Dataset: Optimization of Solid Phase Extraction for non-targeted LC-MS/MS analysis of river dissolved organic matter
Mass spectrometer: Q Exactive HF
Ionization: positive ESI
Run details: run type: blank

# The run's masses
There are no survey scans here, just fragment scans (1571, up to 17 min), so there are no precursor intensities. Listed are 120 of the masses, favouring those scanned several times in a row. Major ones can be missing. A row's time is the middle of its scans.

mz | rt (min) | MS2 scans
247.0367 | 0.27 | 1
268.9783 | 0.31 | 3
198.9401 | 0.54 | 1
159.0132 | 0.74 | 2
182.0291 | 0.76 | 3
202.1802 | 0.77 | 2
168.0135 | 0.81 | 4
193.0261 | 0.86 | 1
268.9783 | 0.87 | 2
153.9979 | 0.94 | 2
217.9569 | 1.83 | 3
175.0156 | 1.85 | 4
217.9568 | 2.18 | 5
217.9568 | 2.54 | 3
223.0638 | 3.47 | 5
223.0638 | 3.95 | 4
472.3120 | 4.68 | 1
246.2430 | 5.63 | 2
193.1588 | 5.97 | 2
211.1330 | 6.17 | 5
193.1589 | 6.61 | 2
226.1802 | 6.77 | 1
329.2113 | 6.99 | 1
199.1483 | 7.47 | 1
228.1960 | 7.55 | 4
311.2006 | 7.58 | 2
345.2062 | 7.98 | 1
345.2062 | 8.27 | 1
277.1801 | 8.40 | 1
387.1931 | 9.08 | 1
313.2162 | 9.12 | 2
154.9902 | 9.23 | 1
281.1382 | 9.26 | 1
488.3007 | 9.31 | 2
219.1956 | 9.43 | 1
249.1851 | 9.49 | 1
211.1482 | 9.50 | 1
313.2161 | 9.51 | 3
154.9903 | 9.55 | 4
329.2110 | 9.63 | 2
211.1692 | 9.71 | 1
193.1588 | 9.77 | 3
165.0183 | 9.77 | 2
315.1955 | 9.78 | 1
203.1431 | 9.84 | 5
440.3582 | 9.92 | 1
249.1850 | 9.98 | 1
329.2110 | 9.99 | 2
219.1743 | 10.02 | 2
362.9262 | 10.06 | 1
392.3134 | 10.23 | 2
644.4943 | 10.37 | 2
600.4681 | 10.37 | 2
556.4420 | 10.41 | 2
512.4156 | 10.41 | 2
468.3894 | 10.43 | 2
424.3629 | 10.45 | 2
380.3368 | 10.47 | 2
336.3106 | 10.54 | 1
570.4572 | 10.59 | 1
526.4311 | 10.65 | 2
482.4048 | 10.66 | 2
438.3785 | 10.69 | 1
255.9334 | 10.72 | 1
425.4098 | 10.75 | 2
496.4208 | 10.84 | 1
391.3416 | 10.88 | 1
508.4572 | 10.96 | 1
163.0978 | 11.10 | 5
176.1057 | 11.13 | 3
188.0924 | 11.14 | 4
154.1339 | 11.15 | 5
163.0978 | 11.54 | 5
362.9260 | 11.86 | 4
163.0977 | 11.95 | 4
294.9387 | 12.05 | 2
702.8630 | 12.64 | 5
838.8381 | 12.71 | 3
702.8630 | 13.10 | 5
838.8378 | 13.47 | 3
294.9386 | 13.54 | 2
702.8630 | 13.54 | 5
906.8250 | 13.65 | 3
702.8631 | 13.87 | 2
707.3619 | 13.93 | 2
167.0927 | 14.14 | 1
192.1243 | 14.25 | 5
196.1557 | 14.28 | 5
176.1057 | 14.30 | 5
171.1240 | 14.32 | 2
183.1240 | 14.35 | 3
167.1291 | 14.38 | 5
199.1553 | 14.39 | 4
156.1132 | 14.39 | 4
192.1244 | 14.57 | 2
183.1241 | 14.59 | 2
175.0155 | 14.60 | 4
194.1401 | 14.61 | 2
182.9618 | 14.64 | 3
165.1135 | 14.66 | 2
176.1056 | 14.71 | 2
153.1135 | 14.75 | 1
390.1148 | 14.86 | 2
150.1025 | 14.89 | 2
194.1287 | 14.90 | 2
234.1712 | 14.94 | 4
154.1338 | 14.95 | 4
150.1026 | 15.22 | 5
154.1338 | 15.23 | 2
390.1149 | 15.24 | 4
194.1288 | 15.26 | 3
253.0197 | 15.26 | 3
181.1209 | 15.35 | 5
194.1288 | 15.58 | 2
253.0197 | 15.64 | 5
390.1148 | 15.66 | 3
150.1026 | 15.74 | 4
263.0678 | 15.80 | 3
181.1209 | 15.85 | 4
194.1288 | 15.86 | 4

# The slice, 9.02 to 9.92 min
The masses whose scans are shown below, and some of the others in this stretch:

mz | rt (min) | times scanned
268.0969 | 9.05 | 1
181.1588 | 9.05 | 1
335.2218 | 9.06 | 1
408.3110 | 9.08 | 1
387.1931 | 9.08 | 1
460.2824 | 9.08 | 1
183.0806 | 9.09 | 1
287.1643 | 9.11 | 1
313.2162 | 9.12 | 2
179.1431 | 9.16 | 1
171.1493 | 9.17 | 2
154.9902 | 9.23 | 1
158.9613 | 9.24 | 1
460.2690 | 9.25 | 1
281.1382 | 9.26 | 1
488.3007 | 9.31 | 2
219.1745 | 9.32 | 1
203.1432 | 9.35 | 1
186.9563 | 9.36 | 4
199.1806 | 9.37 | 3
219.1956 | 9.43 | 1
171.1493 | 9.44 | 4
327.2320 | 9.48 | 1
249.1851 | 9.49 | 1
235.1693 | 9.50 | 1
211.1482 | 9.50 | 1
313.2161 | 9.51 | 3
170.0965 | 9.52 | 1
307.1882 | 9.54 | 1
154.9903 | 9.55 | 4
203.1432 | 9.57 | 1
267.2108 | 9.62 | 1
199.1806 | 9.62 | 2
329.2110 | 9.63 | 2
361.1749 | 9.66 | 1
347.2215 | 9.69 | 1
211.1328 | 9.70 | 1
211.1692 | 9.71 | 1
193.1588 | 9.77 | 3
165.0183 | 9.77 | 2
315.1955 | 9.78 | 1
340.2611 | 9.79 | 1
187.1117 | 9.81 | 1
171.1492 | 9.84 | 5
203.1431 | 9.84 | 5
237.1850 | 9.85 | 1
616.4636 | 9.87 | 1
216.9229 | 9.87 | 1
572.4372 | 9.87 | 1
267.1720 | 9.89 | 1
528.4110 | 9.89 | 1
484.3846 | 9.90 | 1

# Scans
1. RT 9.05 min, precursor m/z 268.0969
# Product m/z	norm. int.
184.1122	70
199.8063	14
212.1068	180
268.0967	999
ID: The ion is C16H14NO3+. Estimated probability 0.96.
Peak assignments:
  m/z 268.0967 precursor
  m/z 212.1068 C14H14NO+ loss of C2O2
  m/z 184.1122 C13H14N+ loss of C3O3

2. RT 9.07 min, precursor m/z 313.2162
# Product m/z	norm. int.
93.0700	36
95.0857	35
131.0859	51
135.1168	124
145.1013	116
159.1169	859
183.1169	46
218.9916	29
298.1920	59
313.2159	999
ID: The ion is C21H29O2+. Estimated probability 1.00.
Peak assignments:
  m/z 313.2159 precursor
  m/z 183.1169 C14H15+
  m/z 159.1169 C12H15+
  m/z 145.1013 C11H13+
  m/z 135.1168 C10H15+
  m/z 131.0859 C10H11+
  m/z 95.0857 C7H11+
  m/z 93.0700 C7H9+

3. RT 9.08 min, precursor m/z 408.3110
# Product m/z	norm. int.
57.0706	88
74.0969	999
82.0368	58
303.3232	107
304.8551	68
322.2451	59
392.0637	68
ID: The ion is C24H42NO4+. This scan alone may not settle the call. Estimated probability 0.90.
Peak assignments:
  m/z 74.0969 C4H12N+
  m/z 57.0706 C4H9+

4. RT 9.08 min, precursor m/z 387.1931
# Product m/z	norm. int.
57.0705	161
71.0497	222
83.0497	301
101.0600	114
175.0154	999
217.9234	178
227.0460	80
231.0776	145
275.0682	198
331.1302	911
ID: Tentative composition C21H27N2O5+. Estimated probability 0.75.
Peak assignments:
  m/z 331.1302 C17H19N2O5+ loss of C4H8
  m/z 231.0776 C12H11N2O3+
  m/z 227.0460 C12H7N2O3+
  m/z 101.0600 C5H9O2+
  m/z 83.0497 C5H7O+
  m/z 71.0497 C4H7O+
  m/z 57.0705 C4H9+

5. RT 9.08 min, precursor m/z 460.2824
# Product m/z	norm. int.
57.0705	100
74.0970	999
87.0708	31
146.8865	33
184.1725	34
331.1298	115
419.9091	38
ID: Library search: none. No formula scored well. Small ions: 74.0970 C4H12N+, 57.0705 C4H9+.

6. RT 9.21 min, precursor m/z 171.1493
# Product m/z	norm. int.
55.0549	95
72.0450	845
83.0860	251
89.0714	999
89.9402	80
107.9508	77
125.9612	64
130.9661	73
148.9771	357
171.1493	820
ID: Likely formula C9H18N2O ([M+H]+, ion C9H19N2O+). Estimated probability 0.88.
Structure candidates for C9H18N2O [M+H]+, most likely first:
  3-Cyclohexyl-1,1-dimethylurea, CN(C)C(=O)NC1CCCCC1 (0.49)
  other (0.51)
Peak assignments:
  m/z 171.1493 precursor
  m/z 89.0714 C3H9N2O+ loss of C6H10
  m/z 83.0860 C6H11+ loss of C3H8N2O
  m/z 72.0450 C3H6NO+ loss of C6H13N
  m/z 55.0549 C4H7+

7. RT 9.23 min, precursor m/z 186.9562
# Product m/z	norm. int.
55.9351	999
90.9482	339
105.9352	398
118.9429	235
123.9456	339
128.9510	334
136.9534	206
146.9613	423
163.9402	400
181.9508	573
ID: Reads as inorganic or metal-containing ion. Estimated probability 0.80.

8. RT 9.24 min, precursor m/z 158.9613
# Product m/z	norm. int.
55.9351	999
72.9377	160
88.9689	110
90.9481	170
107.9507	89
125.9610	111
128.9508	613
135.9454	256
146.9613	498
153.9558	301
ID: Reads as inorganic or metal-containing ion. Estimated probability 0.80.

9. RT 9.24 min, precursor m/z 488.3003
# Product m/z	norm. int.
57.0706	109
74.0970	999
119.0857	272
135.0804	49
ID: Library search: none. Candidate ion formulas, none certain: C28H42NO6+ 0.88. Under C28H42NO6+: fragments: 135.0804 C9H11O+, 119.0857 C9H11+, 74.0970 C4H12N+, 57.0706 C4H9+.

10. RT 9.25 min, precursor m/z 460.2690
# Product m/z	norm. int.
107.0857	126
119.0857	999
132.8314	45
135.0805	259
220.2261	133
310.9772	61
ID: The ion is C26H38NO6+. This scan alone may not settle the call. Estimated probability 0.91.
Structure candidates for C26H34O6 [M+NH4]+, most likely first:
  CC(C)(CCCOc1ccc(OCCCC(C)(C)C(=O)O)c(-c2ccccc2)c1)C(=O)O (0.31)
  other (0.69)
Peak assignments:
  m/z 135.0805 C9H11O+
  m/z 119.0857 C9H11+
  m/z 107.0857 C8H11+

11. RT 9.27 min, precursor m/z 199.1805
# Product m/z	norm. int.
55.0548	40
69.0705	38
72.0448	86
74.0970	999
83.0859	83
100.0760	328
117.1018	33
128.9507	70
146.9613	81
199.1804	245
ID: Likely formula C11H22N2O ([M+H]+, ion C11H23N2O+). Estimated probability 0.95. Class: Organic carbonic acids and derivatives.
Structure candidates for C11H22N2O [M+H]+, most likely first:
  3-cyclohexyl-1,1-diethylurea, CCN(CC)C(=O)NC1CCCCC1 (0.20)
  other (0.80)
Peak assignments:
  m/z 199.1804 precursor
  m/z 100.0760 C5H10NO+ loss of C6H13N
  m/z 83.0859 C6H11+
  m/z 74.0970 C4H12N+
  m/z 72.0448 C3H6NO+
  m/z 55.0548 C4H7+

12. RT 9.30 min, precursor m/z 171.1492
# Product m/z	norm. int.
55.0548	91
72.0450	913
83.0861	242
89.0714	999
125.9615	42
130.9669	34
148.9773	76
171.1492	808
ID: Likely formula C9H18N2O ([M+H]+, ion C9H19N2O+). Estimated probability 0.90.
Structure candidates for C9H18N2O [M+H]+, most likely first:
  3-Cyclohexyl-1,1-dimethylurea, CN(C)C(=O)NC1CCCCC1 (0.24)
  other (0.76)
Peak assignments:
  m/z 171.1492 precursor
  m/z 89.0714 C3H9N2O+ loss of C6H10
  m/z 83.0861 C6H11+ loss of C3H8N2O
  m/z 72.0450 C3H6NO+ loss of C6H13N
  m/z 55.0548 C4H7+

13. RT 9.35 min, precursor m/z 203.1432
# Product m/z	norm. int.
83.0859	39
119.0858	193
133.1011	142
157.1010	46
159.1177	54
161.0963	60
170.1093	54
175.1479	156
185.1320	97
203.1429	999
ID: The ion is C14H19O+. Estimated probability 1.00.
Peak assignments:
  m/z 203.1429 precursor
  m/z 185.1320 C14H17+ loss of H2O
  m/z 175.1479 C13H19+ loss of CO
  m/z 170.1093 C13H14+•
  m/z 161.0963 C11H13O+ loss of C3H6
  m/z 159.1177 C12H15+ loss of C2H4O
  m/z 157.1010 C12H13+ loss of C2H6O
  m/z 133.1011 C10H13+ loss of C4H6O
  m/z 119.0858 C9H11+ loss of C5H8O
  m/z 83.0859 C6H11+

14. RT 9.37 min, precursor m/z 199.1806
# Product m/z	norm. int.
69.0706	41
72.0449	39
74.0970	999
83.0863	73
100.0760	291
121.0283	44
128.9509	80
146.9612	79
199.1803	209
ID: Likely formula C11H22N2O ([M+H]+, ion C11H23N2O+). Estimated probability 0.95. Class: Organic carbonic acids and derivatives.
Structure candidates for C11H22N2O [M+H]+, most likely first:
  3-cyclohexyl-1,1-diethylurea, CCN(CC)C(=O)NC1CCCCC1 (0.20)
  other (0.80)
Peak assignments:
  m/z 199.1803 precursor
  m/z 100.0760 C5H10NO+ loss of C6H13N
  m/z 83.0863 C6H11+
  m/z 74.0970 C4H12N+
  m/z 69.0706 C5H9+

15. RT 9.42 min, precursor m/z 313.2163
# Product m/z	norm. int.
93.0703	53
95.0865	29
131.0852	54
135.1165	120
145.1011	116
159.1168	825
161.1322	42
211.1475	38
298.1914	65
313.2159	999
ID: The ion is C21H29O2+. Estimated probability 1.00.
Peak assignments:
  m/z 313.2159 precursor
  m/z 161.1322 C12H17+
  m/z 159.1168 C12H15+
  m/z 145.1011 C11H13+
  m/z 135.1165 C10H15+
  m/z 131.0852 C10H11+
  m/z 93.0703 C7H9+

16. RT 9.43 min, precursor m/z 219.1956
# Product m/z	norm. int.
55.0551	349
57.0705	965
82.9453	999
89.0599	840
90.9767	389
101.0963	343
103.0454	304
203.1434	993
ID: The ion is C12H27O3+. This scan alone may not settle the call.

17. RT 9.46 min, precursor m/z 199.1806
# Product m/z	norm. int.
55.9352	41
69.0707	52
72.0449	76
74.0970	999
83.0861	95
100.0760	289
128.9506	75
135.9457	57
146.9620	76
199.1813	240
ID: Likely formula C11H22N2O ([M+H]+, ion C11H23N2O+). Estimated probability 0.96. Class: Organic carbonic acids and derivatives.
Structure candidates for C11H22N2O [M+H]+, most likely first:
  3-cyclohexyl-1,1-diethylurea, CCN(CC)C(=O)NC1CCCCC1 (0.43)
  other (0.57)
Peak assignments:
  m/z 199.1813 precursor
  m/z 100.0760 C5H10NO+ loss of C6H13N
  m/z 83.0861 C6H11+
  m/z 74.0970 C4H12N+
  m/z 72.0449 C3H6NO+
  m/z 69.0707 C5H9+

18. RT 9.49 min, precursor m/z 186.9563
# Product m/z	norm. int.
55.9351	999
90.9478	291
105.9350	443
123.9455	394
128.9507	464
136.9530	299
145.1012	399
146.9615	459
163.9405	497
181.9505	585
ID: Reads as inorganic or metal-containing ion. Estimated probability 0.80.

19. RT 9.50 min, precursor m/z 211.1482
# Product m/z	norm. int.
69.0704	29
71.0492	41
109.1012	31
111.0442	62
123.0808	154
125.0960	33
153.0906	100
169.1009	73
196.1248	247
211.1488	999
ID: The ion is C16H19+. May be an in-source fragment.

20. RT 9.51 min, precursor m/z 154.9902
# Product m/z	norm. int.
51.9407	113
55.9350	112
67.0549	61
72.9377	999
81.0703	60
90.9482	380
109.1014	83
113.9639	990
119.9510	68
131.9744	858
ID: Reads as inorganic or metal-containing ion. Estimated probability 0.80.

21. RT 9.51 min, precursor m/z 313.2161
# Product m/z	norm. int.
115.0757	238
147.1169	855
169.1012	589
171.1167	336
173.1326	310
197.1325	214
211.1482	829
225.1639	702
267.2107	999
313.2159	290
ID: The ion is C21H29O2+. Estimated probability 1.00. Class: Prenol lipids.
Peak assignments:
  m/z 313.2159 precursor
  m/z 267.2107 C20H27+ loss of CH2O2
  m/z 225.1639 C17H21+ loss of C4H8O2
  m/z 211.1482 C16H19+
  m/z 197.1325 C15H17+
  m/z 173.1326 C13H17+
  m/z 171.1167 C13H15+
  m/z 169.1012 C13H13+
  m/z 147.1169 C11H15+
  m/z 115.0757 C6H11O2+

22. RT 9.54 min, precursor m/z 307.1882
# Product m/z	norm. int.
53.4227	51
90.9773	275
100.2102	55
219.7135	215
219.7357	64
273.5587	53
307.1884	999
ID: The ion is C16H28NaO4+. This ion alone may not settle the call.

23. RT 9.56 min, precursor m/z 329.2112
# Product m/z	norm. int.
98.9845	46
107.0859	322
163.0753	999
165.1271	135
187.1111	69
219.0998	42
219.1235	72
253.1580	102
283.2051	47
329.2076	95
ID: The ion is C21H29O3+. Estimated probability 1.00.
Peak assignments:
  m/z 187.1111 C13H15O+
  m/z 165.1271 C11H17O+
  m/z 163.0753 C10H11O2+
  m/z 107.0859 C8H11+

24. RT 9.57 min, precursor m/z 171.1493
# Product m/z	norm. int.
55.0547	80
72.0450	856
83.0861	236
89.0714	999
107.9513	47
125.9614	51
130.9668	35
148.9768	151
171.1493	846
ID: Likely formula C9H18N2O ([M+H]+, ion C9H19N2O+). Estimated probability 0.90.
Structure candidates for C9H18N2O [M+H]+, most likely first:
  3-Cyclohexyl-1,1-dimethylurea, CN(C)C(=O)NC1CCCCC1 (0.24)
  other (0.76)
Peak assignments:
  m/z 171.1493 precursor
  m/z 89.0714 C3H9N2O+ loss of C6H10
  m/z 83.0861 C6H11+ loss of C3H8N2O
  m/z 72.0450 C3H6NO+ loss of C6H13N
  m/z 55.0547 C4H7+

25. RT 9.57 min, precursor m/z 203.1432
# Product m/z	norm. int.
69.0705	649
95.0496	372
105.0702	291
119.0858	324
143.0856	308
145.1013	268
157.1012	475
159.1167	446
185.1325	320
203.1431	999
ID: The ion is C14H19O+. Estimated probability 1.00.
Peak assignments:
  m/z 203.1431 precursor
  m/z 185.1325 C14H17+ loss of H2O
  m/z 159.1167 C12H15+ loss of C2H4O
  m/z 157.1012 C12H13+ loss of C2H6O
  m/z 145.1013 C11H13+ loss of C3H6O
  m/z 143.0856 C11H11+ loss of C3H8O
  m/z 119.0858 C9H11+ loss of C5H8O
  m/z 105.0702 C8H9+ loss of C6H10O
  m/z 95.0496 C6H7O+
  m/z 69.0705 C5H9+

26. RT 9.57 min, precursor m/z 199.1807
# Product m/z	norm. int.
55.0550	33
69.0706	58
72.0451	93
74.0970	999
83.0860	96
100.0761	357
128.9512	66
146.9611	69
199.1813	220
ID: Likely formula C11H22N2O ([M+H]+, ion C11H23N2O+). Estimated probability 0.96. Class: Organic carbonic acids and derivatives.
Structure candidates for C11H22N2O [M+H]+, most likely first:
  3-cyclohexyl-1,1-diethylurea, CCN(CC)C(=O)NC1CCCCC1 (0.20)
  other (0.80)
Peak assignments:
  m/z 199.1813 precursor
  m/z 100.0761 C5H10NO+ loss of C6H13N
  m/z 83.0860 C6H11+
  m/z 74.0970 C4H12N+
  m/z 72.0451 C3H6NO+
  m/z 69.0706 C5H9+

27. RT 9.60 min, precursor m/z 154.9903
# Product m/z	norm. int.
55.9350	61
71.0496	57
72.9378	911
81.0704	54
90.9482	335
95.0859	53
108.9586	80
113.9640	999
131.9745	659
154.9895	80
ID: Reads as inorganic or metal-containing ion. Estimated probability 0.80.

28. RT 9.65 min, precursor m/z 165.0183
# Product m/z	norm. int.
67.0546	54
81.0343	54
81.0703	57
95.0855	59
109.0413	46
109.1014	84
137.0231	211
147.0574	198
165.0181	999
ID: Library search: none. No formula scored well. Neutral losses: CO to 137.0231.

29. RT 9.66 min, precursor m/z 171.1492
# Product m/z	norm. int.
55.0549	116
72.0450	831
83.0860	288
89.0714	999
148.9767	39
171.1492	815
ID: Likely formula C9H18N2O ([M+H]+, ion C9H19N2O+). Estimated probability 0.91.
Structure candidates for C9H18N2O [M+H]+, most likely first:
  3-Cyclohexyl-1,1-dimethylurea, CN(C)C(=O)NC1CCCCC1 (0.24)
  other (0.76)
Peak assignments:
  m/z 171.1492 precursor
  m/z 89.0714 C3H9N2O+ loss of C6H10
  m/z 83.0860 C6H11+ loss of C3H8N2O
  m/z 72.0450 C3H6NO+ loss of C6H13N
  m/z 55.0549 C4H7+

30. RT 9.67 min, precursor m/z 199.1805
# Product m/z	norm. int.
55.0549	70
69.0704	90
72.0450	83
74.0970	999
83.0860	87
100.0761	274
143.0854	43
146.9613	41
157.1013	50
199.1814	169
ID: Likely formula C11H22N2O ([M+H]+, ion C11H23N2O+). Estimated probability 0.95. Class: Organic carbonic acids and derivatives.
Structure candidates for C11H22N2O [M+H]+, most likely first:
  3-cyclohexyl-1,1-diethylurea, CCN(CC)C(=O)NC1CCCCC1 (0.20)
  other (0.80)
Peak assignments:
  m/z 199.1814 precursor
  m/z 100.0761 C5H10NO+ loss of C6H13N
  m/z 83.0860 C6H11+
  m/z 74.0970 C4H12N+
  m/z 72.0450 C3H6NO+
  m/z 69.0704 C5H9+
  m/z 55.0549 C4H7+

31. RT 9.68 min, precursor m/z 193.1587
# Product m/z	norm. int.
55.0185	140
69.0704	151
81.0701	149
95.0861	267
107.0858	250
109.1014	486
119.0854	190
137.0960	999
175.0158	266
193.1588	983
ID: Likely formula C13H20O ([M+H]+, ion C13H21O+). Estimated probability 0.78.
Structure candidates for C13H20O [M+H]+, most likely first:
  beta-ionone, CC(=O)C=CC1=C(C)CCCC1(C)C (0.29)
  2-methyl-3-(2,6,6-trimethylcyclohex-2-en-1-yl)prop-2-enal, CC(C=O)=CC1C(C)=CCCC1(C)C (0.04)
  3a,6-dimethyl-6a-propan-2-yl-3,4-dihydro-1H-pentalen-2-one, CC1=CCC2(C)CC(=O)CC12C(C)C (0.04)
  CC(C)=C1CCC2(C)CC(=O)CC12C (0.03)
  other (0.60)
Peak assignments:
  m/z 193.1588 precursor
  m/z 137.0960 C9H13O+ loss of C4H8
  m/z 119.0854 C9H11+ loss of C4H10O
  m/z 109.1014 C8H13+ loss of C5H8O
  m/z 107.0858 C8H11+ loss of C5H10O
  m/z 95.0861 C7H11+ loss of C6H10O
  m/z 81.0701 C6H9+
  m/z 69.0704 C5H9+
  m/z 55.0185 C3H3O+

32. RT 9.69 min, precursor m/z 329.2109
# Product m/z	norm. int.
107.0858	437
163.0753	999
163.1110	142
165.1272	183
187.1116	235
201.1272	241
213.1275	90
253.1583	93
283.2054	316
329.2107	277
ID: The ion is C21H29O3+. Estimated probability 1.00.
Peak assignments:
  m/z 329.2107 precursor
  m/z 283.2054 C20H27O+ loss of CH2O2
  m/z 253.1583 C18H21O+ loss of C3H8O2
  m/z 213.1275 C15H17O+
  m/z 201.1272 C14H17O+
  m/z 187.1116 C13H15O+
  m/z 165.1272 C11H17O+
  m/z 163.0753 C10H11O2+
  m/z 107.0858 C8H11+

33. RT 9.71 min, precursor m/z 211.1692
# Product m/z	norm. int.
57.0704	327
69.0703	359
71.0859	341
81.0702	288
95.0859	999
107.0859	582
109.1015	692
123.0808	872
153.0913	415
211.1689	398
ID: Likely formula C13H22O2 ([M+H]+, ion C13H23O2+). Estimated probability 0.83.
Peak assignments:
  m/z 211.1689 precursor
  m/z 153.0913 C9H13O2+ loss of C4H10
  m/z 123.0808 C8H11O+ loss of C5H12O
  m/z 109.1015 C8H13+
  m/z 107.0859 C8H11+
  m/z 95.0859 C7H11+
  m/z 81.0702 C6H9+
  m/z 71.0859 C5H11+
  m/z 69.0703 C5H9+
  m/z 57.0704 C4H9+

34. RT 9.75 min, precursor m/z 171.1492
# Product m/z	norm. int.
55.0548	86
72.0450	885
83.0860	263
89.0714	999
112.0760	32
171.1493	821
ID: Likely formula C9H18N2O ([M+H]+, ion C9H19N2O+). Estimated probability 0.91.
Structure candidates for C9H18N2O [M+H]+, most likely first:
  3-Cyclohexyl-1,1-dimethylurea, CN(C)C(=O)NC1CCCCC1 (0.24)
  other (0.76)
Peak assignments:
  m/z 171.1493 precursor
  m/z 89.0714 C3H9N2O+ loss of C6H10
  m/z 83.0860 C6H11+ loss of C3H8N2O
  m/z 72.0450 C3H6NO+ loss of C6H13N
  m/z 55.0548 C4H7+

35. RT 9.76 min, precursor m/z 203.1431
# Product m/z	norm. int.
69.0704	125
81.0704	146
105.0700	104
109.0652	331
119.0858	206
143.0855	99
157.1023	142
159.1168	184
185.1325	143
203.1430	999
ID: The ion is C14H19O+. Estimated probability 1.00.
Peak assignments:
  m/z 203.1430 precursor
  m/z 185.1325 C14H17+ loss of H2O
  m/z 159.1168 C12H15+ loss of C2H4O
  m/z 157.1023 C12H13+ loss of C2H6O
  m/z 143.0855 C11H11+ loss of C3H8O
  m/z 119.0858 C9H11+ loss of C5H8O
  m/z 109.0652 C7H9O+ loss of C7H10
  m/z 105.0700 C8H9+ loss of C6H10O
  m/z 81.0704 C6H9+
  m/z 69.0704 C5H9+

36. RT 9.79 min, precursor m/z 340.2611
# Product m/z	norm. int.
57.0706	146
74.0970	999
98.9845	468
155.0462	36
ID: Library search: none. No formula scored well. Small ions: 74.0970 C4H12N+, 57.0706 C4H9+.

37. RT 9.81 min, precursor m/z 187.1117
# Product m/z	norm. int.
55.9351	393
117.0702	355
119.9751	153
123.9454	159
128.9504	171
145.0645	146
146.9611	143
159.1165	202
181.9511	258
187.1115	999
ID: Tentative composition C13H15O+.

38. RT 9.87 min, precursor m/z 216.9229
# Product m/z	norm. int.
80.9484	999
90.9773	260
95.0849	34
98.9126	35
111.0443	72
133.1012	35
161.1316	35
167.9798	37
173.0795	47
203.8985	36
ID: Likely salt cluster ion: C2H2O4ClNa4+. Estimated probability 0.97.

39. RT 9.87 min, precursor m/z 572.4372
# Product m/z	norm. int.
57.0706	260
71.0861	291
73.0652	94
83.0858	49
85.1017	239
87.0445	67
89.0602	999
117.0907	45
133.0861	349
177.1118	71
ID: [M+NH4]+ of C28H58O10; a weak lead is CCCCCCCCCCOCCOCCOCCOCCOCCOCCOCCOCCOCCO or something close to it. Estimated probability 0.53. Class: Organooxygen compounds.
Peak assignments:
  m/z 177.1118 C8H17O4+
  m/z 133.0861 C6H13O3+
  m/z 117.0907 C6H13O2+
  m/z 89.0602 C4H9O2+
  m/z 87.0445 C4H7O2+
  m/z 85.1017 C6H13+
  m/z 83.0858 C6H11+
  m/z 73.0652 C4H9O+
  m/z 71.0861 C5H11+
  m/z 57.0706 C4H9+

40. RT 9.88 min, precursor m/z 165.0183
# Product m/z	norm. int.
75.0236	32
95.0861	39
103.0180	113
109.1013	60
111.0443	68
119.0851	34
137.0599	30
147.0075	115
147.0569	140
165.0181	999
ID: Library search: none. No formula scored well. Neutral losses: H2O to 147.0075.

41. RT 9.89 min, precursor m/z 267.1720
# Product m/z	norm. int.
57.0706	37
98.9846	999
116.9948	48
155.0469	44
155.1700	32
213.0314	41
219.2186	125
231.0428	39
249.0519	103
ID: Likely formula C12H27O4P ([M+H]+, ion C12H28O4P+). Estimated probability 0.82. Class: Organic phosphoric acids and derivatives. This scan alone may not settle the call.
Structure candidates for C12H27O4P [M+H]+, most likely first:
  Tributyl phosphate, CCCCOP(=O)(OCCCC)OCCCC (0.31)
  Triisobutyl phosphate, CC(C)COP(=O)(OCC(C)C)OCC(C)C (0.06)
  other (0.63)
Peak assignments:
  m/z 155.0469 C4H12O4P+
  m/z 98.9846 H4O4P+

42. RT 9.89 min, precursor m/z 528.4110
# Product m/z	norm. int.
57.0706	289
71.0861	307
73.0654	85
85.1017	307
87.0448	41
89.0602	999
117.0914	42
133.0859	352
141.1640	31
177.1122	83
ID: Likely CCCCCCCCCCOCCOCCOCCOCCOCCOCCOCCOCCO or a close isomer (C26H54O9, [M+NH4]+). Estimated probability 0.71. Class: Organooxygen compounds.
Peak assignments:
  m/z 177.1122 C8H17O4+
  m/z 133.0859 C6H13O3+
  m/z 117.0914 C6H13O2+
  m/z 89.0602 C4H9O2+
  m/z 87.0448 C4H7O2+
  m/z 85.1017 C6H13+
  m/z 73.0654 C4H9O+
  m/z 71.0861 C5H11+
  m/z 57.0706 C4H9+

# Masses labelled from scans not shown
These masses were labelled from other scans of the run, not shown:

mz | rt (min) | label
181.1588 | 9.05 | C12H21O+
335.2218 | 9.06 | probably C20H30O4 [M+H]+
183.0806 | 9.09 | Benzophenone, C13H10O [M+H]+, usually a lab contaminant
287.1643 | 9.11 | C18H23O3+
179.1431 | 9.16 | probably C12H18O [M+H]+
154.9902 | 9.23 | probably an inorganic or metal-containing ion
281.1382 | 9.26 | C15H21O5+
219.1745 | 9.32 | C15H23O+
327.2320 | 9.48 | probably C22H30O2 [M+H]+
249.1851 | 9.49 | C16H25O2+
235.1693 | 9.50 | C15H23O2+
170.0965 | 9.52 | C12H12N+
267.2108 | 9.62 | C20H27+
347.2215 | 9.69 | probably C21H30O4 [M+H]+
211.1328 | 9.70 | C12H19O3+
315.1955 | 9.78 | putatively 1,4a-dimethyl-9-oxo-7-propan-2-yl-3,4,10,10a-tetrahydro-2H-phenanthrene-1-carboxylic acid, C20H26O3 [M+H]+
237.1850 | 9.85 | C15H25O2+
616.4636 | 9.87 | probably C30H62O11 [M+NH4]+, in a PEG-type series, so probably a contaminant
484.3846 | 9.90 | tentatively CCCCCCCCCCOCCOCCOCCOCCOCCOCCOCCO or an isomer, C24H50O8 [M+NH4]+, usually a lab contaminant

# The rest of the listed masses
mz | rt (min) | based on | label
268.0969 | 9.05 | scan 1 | C16H14NO3+
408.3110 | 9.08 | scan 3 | probably C24H42NO4+
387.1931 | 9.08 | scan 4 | tentatively C21H27N2O5+
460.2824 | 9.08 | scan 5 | unknown
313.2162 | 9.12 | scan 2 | C21H29O2+
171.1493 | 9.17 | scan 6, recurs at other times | probably C9H18N2O [M+H]+ (perhaps background, or a peak's tail)
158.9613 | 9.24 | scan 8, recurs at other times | probably an inorganic or metal-containing ion (perhaps background, or a peak's tail)
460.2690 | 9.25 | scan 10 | probably C26H38NO6+
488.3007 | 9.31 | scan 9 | unknown
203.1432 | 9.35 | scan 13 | C14H19O+
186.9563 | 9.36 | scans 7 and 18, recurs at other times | probably an inorganic or metal-containing ion (perhaps background, or a peak's tail)
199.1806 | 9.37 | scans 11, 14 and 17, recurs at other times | probably C11H22N2O [M+H]+ (perhaps background, or a peak's tail)
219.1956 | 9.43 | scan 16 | probably C12H27O3+
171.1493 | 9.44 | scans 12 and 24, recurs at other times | probably C9H18N2O [M+H]+ (perhaps background, or a peak's tail)
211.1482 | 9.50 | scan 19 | probably C16H19+
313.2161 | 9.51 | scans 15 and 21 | C21H29O2+
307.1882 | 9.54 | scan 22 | probably C16H28NaO4+
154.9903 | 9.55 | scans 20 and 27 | probably an inorganic or metal-containing ion
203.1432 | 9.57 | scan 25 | C14H19O+
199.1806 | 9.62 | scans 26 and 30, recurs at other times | probably C11H22N2O [M+H]+ (perhaps background, or a peak's tail)
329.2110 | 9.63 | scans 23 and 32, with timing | probably [M+H-H2O]+ of the molecule that gives 347.2215 (C21H30O4)
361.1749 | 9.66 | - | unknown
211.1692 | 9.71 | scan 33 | probably C13H22O2 [M+H]+
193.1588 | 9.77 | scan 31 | probably C13H20O [M+H]+
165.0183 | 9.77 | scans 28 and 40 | unknown
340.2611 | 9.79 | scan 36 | unknown
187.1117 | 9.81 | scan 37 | tentatively C13H15O+
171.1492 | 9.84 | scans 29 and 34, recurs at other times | probably C9H18N2O [M+H]+ (perhaps background, or a peak's tail)
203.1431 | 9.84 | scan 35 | C14H19O+
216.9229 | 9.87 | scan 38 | probably a salt cluster ion
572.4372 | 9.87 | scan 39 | tentatively CCCCCCCCCCOCCOCCOCCOCCOCCOCCOCCOCCOCCO or an isomer, C28H58O10 [M+NH4]+, usually a lab contaminant
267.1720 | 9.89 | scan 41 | probably C12H27O4P [M+H]+
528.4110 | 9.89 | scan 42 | likely CCCCCCCCCCOCCOCCOCCOCCOCCOCCOCCOCCO or an isomer, C26H54O9 [M+NH4]+, usually a lab contaminant

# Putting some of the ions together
- At 9.69 min, 2 masses probably come from one molecule, C21H30O4: 347.2215 [M+H]+ and 329.2110 [M+H-H2O]+.